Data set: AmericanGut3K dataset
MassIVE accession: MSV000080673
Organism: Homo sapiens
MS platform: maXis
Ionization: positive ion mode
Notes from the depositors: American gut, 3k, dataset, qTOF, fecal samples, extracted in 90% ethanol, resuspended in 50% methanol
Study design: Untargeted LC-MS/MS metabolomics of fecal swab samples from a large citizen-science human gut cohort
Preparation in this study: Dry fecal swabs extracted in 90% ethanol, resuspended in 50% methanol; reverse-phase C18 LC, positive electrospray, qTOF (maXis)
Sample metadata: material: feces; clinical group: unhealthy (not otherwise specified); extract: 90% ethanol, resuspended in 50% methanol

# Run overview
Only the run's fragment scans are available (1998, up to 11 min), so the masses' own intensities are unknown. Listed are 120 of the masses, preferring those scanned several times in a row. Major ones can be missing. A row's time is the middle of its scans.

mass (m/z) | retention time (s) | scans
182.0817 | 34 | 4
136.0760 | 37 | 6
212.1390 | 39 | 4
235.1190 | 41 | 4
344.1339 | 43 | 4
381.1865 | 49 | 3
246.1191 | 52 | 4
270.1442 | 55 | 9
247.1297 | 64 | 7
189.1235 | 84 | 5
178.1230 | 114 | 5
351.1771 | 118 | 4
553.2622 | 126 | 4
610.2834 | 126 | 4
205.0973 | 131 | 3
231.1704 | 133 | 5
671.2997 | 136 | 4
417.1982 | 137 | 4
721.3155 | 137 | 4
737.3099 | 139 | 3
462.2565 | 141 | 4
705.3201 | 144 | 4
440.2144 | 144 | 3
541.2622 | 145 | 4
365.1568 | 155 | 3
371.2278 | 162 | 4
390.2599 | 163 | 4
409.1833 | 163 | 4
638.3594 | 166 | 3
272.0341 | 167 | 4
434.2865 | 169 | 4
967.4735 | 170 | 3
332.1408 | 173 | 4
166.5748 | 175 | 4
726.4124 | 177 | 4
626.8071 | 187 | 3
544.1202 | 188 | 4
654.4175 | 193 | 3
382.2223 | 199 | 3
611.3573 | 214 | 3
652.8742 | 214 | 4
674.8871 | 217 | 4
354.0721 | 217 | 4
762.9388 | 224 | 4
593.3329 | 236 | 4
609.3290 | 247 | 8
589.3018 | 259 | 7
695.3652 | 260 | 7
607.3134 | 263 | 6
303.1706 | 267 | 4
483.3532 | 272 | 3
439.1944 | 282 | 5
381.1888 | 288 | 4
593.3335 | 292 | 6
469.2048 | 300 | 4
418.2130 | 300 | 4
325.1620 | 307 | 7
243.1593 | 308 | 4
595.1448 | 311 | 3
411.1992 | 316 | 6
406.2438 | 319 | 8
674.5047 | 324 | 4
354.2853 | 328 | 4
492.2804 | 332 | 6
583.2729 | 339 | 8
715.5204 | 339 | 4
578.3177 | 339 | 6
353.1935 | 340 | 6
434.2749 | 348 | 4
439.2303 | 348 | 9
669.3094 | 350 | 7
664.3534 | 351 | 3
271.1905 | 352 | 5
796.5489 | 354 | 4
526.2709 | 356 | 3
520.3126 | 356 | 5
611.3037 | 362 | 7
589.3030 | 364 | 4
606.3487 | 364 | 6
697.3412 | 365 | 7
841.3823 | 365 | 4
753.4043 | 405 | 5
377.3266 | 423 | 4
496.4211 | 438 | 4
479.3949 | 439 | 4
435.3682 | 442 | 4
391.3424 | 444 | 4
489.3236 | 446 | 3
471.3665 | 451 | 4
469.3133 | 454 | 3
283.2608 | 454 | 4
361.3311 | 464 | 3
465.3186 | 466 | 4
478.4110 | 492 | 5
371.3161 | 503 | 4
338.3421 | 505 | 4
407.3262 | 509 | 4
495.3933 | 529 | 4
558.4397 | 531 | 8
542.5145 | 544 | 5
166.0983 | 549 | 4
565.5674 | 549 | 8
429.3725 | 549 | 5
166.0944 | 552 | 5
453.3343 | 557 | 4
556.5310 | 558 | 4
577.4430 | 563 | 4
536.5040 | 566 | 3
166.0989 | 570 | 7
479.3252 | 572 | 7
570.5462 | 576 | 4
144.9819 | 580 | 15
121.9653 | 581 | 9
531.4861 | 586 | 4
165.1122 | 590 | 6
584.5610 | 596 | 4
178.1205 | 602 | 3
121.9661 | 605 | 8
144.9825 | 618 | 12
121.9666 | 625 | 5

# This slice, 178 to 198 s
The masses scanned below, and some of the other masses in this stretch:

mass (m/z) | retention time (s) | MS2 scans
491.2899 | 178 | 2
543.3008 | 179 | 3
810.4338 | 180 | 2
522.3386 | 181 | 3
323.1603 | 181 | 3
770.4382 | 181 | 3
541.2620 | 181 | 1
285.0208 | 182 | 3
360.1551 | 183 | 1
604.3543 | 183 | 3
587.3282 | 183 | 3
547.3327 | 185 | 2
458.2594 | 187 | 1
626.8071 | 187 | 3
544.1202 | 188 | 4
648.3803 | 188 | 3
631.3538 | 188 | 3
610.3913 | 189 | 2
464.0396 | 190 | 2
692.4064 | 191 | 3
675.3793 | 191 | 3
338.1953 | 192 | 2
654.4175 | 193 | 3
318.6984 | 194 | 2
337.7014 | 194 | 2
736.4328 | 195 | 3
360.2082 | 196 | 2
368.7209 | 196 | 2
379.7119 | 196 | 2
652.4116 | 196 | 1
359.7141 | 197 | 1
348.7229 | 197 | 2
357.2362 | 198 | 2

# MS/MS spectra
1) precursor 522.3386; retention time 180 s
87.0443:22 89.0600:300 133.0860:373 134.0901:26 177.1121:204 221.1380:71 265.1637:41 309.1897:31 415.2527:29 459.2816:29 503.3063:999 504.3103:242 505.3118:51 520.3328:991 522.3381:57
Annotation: Small ions: 89.0600 C4H9O2+.

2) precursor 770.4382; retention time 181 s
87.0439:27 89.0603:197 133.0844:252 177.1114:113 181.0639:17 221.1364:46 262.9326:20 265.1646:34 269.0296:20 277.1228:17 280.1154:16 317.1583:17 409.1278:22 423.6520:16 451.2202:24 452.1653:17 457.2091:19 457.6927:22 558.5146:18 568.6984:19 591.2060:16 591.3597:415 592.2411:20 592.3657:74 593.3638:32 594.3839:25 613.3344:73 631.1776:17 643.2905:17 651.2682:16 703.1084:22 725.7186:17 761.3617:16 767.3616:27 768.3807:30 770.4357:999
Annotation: Small ions: 89.0603 C4H9O2+, 87.0439 C4H7O2+.

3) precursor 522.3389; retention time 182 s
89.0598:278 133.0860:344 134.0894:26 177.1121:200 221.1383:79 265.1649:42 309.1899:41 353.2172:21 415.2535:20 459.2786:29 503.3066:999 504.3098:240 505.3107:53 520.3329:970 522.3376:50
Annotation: [M+NH4]+ of C22H46O12; best candidate, uncertain: undecaethylene glycol, OCCOCCOCCOCCOCCOCCOCCOCCOCCOCCOCCO. What was isolated is the M+2 isotope of that ion. (p = 0.58)

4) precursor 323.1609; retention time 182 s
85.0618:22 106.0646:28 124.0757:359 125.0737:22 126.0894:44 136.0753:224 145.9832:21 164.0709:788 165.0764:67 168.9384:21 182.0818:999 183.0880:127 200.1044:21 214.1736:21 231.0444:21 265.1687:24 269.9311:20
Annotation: Tentative composition C16H23N2O5+. (p = 0.51).
Fragment ions:
m/z 124.0757 C7H10NO+
m/z 136.0753 C8H10NO+
m/z 164.0709 C9H10NO2+
m/z 182.0818 C9H12NO3+

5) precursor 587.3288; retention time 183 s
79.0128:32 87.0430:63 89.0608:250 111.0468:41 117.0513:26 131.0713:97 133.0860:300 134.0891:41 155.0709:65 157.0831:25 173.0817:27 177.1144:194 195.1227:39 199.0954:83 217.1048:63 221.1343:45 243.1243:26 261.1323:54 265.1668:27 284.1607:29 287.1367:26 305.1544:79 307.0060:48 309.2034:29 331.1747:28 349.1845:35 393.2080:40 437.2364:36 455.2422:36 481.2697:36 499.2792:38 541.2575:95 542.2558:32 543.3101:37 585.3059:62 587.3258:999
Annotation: Tentative composition C26H51O14+. Another ion of the same compound would help confirm this.

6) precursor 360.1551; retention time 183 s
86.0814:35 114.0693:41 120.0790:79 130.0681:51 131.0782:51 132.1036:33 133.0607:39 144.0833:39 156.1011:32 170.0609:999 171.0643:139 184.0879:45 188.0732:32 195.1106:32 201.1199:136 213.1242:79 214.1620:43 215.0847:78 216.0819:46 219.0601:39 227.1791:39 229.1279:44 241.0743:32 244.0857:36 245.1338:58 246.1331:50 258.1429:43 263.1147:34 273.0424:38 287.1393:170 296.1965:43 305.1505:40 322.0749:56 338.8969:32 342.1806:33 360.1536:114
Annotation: Tentative composition C18H22N3O5+. (p = 0.64).
Fragment ions:
m/z 170.0609 C11H8NO+
m/z 213.1242 C10H17N2O3+
m/z 215.0847 C17H11+
m/z 287.1393 C16H19N2O3+
m/z 305.1505 C16H21N2O4+
m/z 360.1536 C18H22N3O5+ (precursor)

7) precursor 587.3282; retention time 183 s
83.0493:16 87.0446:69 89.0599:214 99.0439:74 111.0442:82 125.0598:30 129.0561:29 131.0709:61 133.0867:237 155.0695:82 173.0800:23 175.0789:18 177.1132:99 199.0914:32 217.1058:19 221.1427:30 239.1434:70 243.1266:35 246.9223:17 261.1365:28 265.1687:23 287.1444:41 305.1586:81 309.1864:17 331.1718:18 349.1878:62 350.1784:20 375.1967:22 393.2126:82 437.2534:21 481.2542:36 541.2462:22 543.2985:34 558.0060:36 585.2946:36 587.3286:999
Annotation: Tentative composition C26H51O14+. (p = 0.73).
Fragment ions:
m/z 83.0493 C5H7O+
m/z 87.0446 C4H7O2+
m/z 89.0599 C4H9O2+
m/z 99.0439 C5H7O2+
m/z 111.0442 C6H7O2+
m/z 125.0598 C7H9O2+
m/z 131.0709 C6H11O3+
m/z 155.0695 C8H11O3+
m/z 173.0800 C8H13O4+
m/z 239.1434 C17H19O+
m/z 305.1586 C14H25O7+
m/z 393.2126 C18H33O9+
m/z 437.2534 C24H37O7+
m/z 587.3286 C26H51O14+ (precursor)

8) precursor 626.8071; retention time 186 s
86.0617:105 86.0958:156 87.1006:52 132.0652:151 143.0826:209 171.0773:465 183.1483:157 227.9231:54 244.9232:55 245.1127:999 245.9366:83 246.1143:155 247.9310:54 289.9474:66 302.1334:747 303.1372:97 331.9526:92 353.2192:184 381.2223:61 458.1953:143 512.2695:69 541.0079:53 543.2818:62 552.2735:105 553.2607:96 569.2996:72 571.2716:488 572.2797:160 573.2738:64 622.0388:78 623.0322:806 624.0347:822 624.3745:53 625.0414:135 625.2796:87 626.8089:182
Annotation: Small ions: 132.0652 C5H10NO3+, 86.0958 C5H12N+.

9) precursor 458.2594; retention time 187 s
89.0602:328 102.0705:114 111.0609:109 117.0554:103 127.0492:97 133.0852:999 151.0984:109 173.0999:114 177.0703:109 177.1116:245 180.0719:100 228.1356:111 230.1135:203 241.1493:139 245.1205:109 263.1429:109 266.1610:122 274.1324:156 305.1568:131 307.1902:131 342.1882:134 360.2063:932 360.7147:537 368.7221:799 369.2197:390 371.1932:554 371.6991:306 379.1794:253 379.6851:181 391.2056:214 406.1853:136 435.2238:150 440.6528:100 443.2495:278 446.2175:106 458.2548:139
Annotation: Small ions: 89.0602 C4H9O2+.

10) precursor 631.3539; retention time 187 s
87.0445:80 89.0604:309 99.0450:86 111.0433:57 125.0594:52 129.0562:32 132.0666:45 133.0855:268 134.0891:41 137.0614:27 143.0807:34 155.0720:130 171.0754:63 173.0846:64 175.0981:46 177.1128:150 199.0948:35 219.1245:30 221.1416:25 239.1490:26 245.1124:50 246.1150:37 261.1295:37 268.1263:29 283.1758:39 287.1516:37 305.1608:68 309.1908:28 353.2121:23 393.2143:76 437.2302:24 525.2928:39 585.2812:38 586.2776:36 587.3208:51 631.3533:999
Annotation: Likely formula C28H54O15 ([M+H]+, ion C28H55O15+). (p = 0.78).
Fragment ions:
m/z 87.0445 C4H7O2+
m/z 89.0604 C4H9O2+
m/z 99.0450 C5H7O2+
m/z 111.0433 C6H7O2+
m/z 125.0594 C7H9O2+
m/z 177.1128 C8H17O4+
m/z 239.1490 C10H23O6+
m/z 283.1758 C12H27O7+
m/z 305.1608 C14H25O7+
m/z 309.1908 C14H29O7+
m/z 525.2928 C24H45O12+
m/z 631.3533 C28H55O15+ (precursor)

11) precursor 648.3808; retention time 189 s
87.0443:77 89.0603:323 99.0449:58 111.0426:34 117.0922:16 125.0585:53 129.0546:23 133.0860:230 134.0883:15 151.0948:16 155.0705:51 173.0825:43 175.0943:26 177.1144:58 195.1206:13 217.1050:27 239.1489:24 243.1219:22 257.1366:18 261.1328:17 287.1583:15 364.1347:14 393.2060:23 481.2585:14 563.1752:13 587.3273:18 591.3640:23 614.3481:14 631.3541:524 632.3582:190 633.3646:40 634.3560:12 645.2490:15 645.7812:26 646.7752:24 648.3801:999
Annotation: Comes out with scan 10, and together they fit one molecule, C28H54O15, as [M+H]+ there and [M+NH4]+ here. So this ion is probably C28H58NO15+.
Chance of each structure for C28H54O15 [M+NH4]+:
OCCOCCOCCOCCOCCOCCOC1COC2C(OCCOCCOCCOCCOCCO)COC12 (in silico), p=0.08
O=C(O)CCCCC(=O)OCCOCCOCCOCCOCCOCCOCCOCCOCCOCCOCCO, p=0.05
other, p=0.87
Fragment ions:
m/z 87.0443 C4H7O2+
m/z 89.0603 C4H9O2+
m/z 99.0449 C5H7O2+
m/z 129.0546 C6H9O3+
m/z 155.0705 C8H11O3+
m/z 177.1144 C11H15NO+•
m/z 239.1489 C10H23O6+
m/z 243.1219 C12H19O5+
m/z 631.3541 C28H55O15+
m/z 648.3801 C28H58NO15+ (precursor)

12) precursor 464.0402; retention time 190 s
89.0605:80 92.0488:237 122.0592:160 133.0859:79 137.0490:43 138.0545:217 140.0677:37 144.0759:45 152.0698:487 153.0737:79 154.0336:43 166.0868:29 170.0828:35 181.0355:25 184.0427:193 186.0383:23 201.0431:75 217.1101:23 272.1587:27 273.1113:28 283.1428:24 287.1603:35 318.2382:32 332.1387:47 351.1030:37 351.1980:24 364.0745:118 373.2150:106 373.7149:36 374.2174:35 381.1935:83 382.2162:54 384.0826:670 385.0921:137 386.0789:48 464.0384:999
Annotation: Formula only (level 4): ion C17H9F3N7O4S+; adduct uncertain.
Fragment ions:
m/z 92.0488 C6H6N+
m/z 184.0427 C6H4F2N5+
m/z 364.0745 C17H8F2N7O+
m/z 384.0826 C17H9F3N7O+
m/z 464.0384 C17H9F3N7O4S+ (precursor)

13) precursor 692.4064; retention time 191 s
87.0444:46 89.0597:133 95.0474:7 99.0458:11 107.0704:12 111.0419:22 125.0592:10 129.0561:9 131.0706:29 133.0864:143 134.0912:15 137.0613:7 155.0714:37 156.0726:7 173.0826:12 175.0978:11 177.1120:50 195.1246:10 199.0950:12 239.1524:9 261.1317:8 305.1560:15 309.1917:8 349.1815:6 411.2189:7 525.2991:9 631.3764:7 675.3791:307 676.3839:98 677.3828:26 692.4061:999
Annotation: Likely formula C30H58O16 ([M+NH4]+, ion C30H62NO16+). (p = 0.91).
Chance of each structure for C30H58O16 [M+NH4]+:
OCCOCCOCCOCCOCCOCCOC1COC2C(OCCOCCOCCOCCOCCOCCO)COC12 (in silico), p=0.08
O=C(O)CCCCC(=O)OCCOCCOCCOCCOCCOCCOCCOCCOCCOCCOCCOCCO, p=0.04
O=C(CCCCC(=O)OCCOCCOCCOCCOCCOCCO)OCCOCCOCCOCCOCCOCCO (in silico), p=0.03
other, p=0.85
Fragment ions:
m/z 87.0444 C4H7O2+
m/z 89.0597 C4H9O2+
m/z 131.0706 C6H11O3+
m/z 177.1120 C8H17O4+
m/z 675.3791 C30H59O16+
m/z 692.4061 C30H62NO16+ (precursor)

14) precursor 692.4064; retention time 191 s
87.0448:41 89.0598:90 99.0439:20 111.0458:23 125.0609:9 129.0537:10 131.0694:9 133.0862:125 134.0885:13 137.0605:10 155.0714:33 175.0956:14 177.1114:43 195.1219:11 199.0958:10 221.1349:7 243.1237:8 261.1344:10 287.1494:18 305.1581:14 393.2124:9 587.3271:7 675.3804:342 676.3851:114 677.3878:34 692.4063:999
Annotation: Likely formula C30H58O16 ([M+NH4]+, ion C30H62NO16+). (p = 0.92).
Chance of each structure for C30H58O16 [M+NH4]+:
OCCOCCOCCOCCOCCOCCOC1COC2C(OCCOCCOCCOCCOCCOCCO)COC12 (in silico), p=0.08
O=C(O)CCCCC(=O)OCCOCCOCCOCCOCCOCCOCCOCCOCCOCCOCCOCCO, p=0.04
O=C(CCCCC(=O)OCCOCCOCCOCCOCCOCCO)OCCOCCOCCOCCOCCOCCO (in silico), p=0.03
other, p=0.85
Fragment ions:
m/z 87.0448 C4H7O2+
m/z 89.0598 C4H9O2+
m/z 99.0439 C5H7O2+
m/z 175.0956 C8H15O4+
m/z 177.1114 C8H17O4+
m/z 287.1494 C14H23O6+
m/z 675.3804 C30H59O16+
m/z 692.4063 C30H62NO16+ (precursor)

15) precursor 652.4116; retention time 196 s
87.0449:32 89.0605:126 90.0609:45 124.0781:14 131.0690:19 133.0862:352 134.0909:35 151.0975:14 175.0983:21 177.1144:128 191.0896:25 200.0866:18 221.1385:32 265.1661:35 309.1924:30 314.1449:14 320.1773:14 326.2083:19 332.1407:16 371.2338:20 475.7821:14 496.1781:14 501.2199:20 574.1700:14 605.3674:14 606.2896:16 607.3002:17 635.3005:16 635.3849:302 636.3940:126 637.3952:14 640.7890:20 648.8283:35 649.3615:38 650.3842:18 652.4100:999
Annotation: The ion is C28H62NO15+. (p = 0.98). Class: Organooxygen compounds.
Fragment ions:
m/z 87.0449 C4H7O2+
m/z 89.0605 C4H9O2+
m/z 177.1144 C11H15NO+•
m/z 221.1385 C10H21O5+
m/z 635.3849 C28H59O15+
m/z 652.4100 C28H62NO15+ (precursor)

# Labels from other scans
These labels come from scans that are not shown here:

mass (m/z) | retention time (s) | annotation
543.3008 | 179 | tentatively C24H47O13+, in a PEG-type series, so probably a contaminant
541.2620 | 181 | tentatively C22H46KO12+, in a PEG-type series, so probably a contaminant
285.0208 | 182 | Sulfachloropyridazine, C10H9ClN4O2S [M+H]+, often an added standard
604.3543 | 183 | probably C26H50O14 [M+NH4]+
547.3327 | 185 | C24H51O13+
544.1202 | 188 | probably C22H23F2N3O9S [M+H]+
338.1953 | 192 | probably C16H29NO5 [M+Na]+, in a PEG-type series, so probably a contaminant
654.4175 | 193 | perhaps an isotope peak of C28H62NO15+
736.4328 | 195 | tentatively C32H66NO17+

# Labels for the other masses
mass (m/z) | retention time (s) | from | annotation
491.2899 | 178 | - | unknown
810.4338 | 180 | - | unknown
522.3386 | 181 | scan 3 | perhaps an isotope peak of C22H50NO12+
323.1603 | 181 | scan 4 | tentatively C16H23N2O5+
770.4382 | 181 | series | probably a PEG-type polymer or detergent, one of a series with steps of C2H4O
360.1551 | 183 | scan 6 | tentatively C18H22N3O5+
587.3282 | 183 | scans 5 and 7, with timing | probably [M+H]+ of the molecule that gives 604.3543 (C26H50O14)
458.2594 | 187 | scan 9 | unknown
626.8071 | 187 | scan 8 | unknown
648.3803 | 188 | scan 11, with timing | probably [M+NH4]+ of the molecule that gives 631.3538 (C28H54O15), in a PEG-type series, so probably a contaminant
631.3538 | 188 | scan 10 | probably C28H54O15 [M+H]+, in a PEG-type series, so probably a contaminant
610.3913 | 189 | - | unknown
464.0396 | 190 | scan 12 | C17H9F3N7O4S+
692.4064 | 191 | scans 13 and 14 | probably C30H58O16 [M+NH4]+
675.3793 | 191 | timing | probably [M+H]+ of the molecule that gives 692.4064 (C30H58O16)
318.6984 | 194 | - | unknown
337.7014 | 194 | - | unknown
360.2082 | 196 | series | probably a PEG-type polymer or detergent, one of a series with steps of C2H4O
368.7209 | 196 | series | probably a PEG-type polymer or detergent, one of a series with steps of C2H4O
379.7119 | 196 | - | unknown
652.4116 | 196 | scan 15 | C28H62NO15+
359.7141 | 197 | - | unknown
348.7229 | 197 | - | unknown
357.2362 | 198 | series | probably a PEG-type polymer or detergent, one of a series with steps of C2H4O

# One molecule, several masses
- At 183 s, 2 masses probably come from one molecule, C26H50O14: 604.3543 [M+NH4]+ and 587.3282 [M+H]+.
- At 188 s, 2 masses probably come from one molecule, C28H54O15, in a PEG-type series, so probably a contaminant: 631.3538 [M+H]+ and 648.3803 [M+NH4]+.
- At 191 s, 2 masses probably come from one molecule, C30H58O16: 692.4064 [M+NH4]+ and 675.3793 [M+H]+.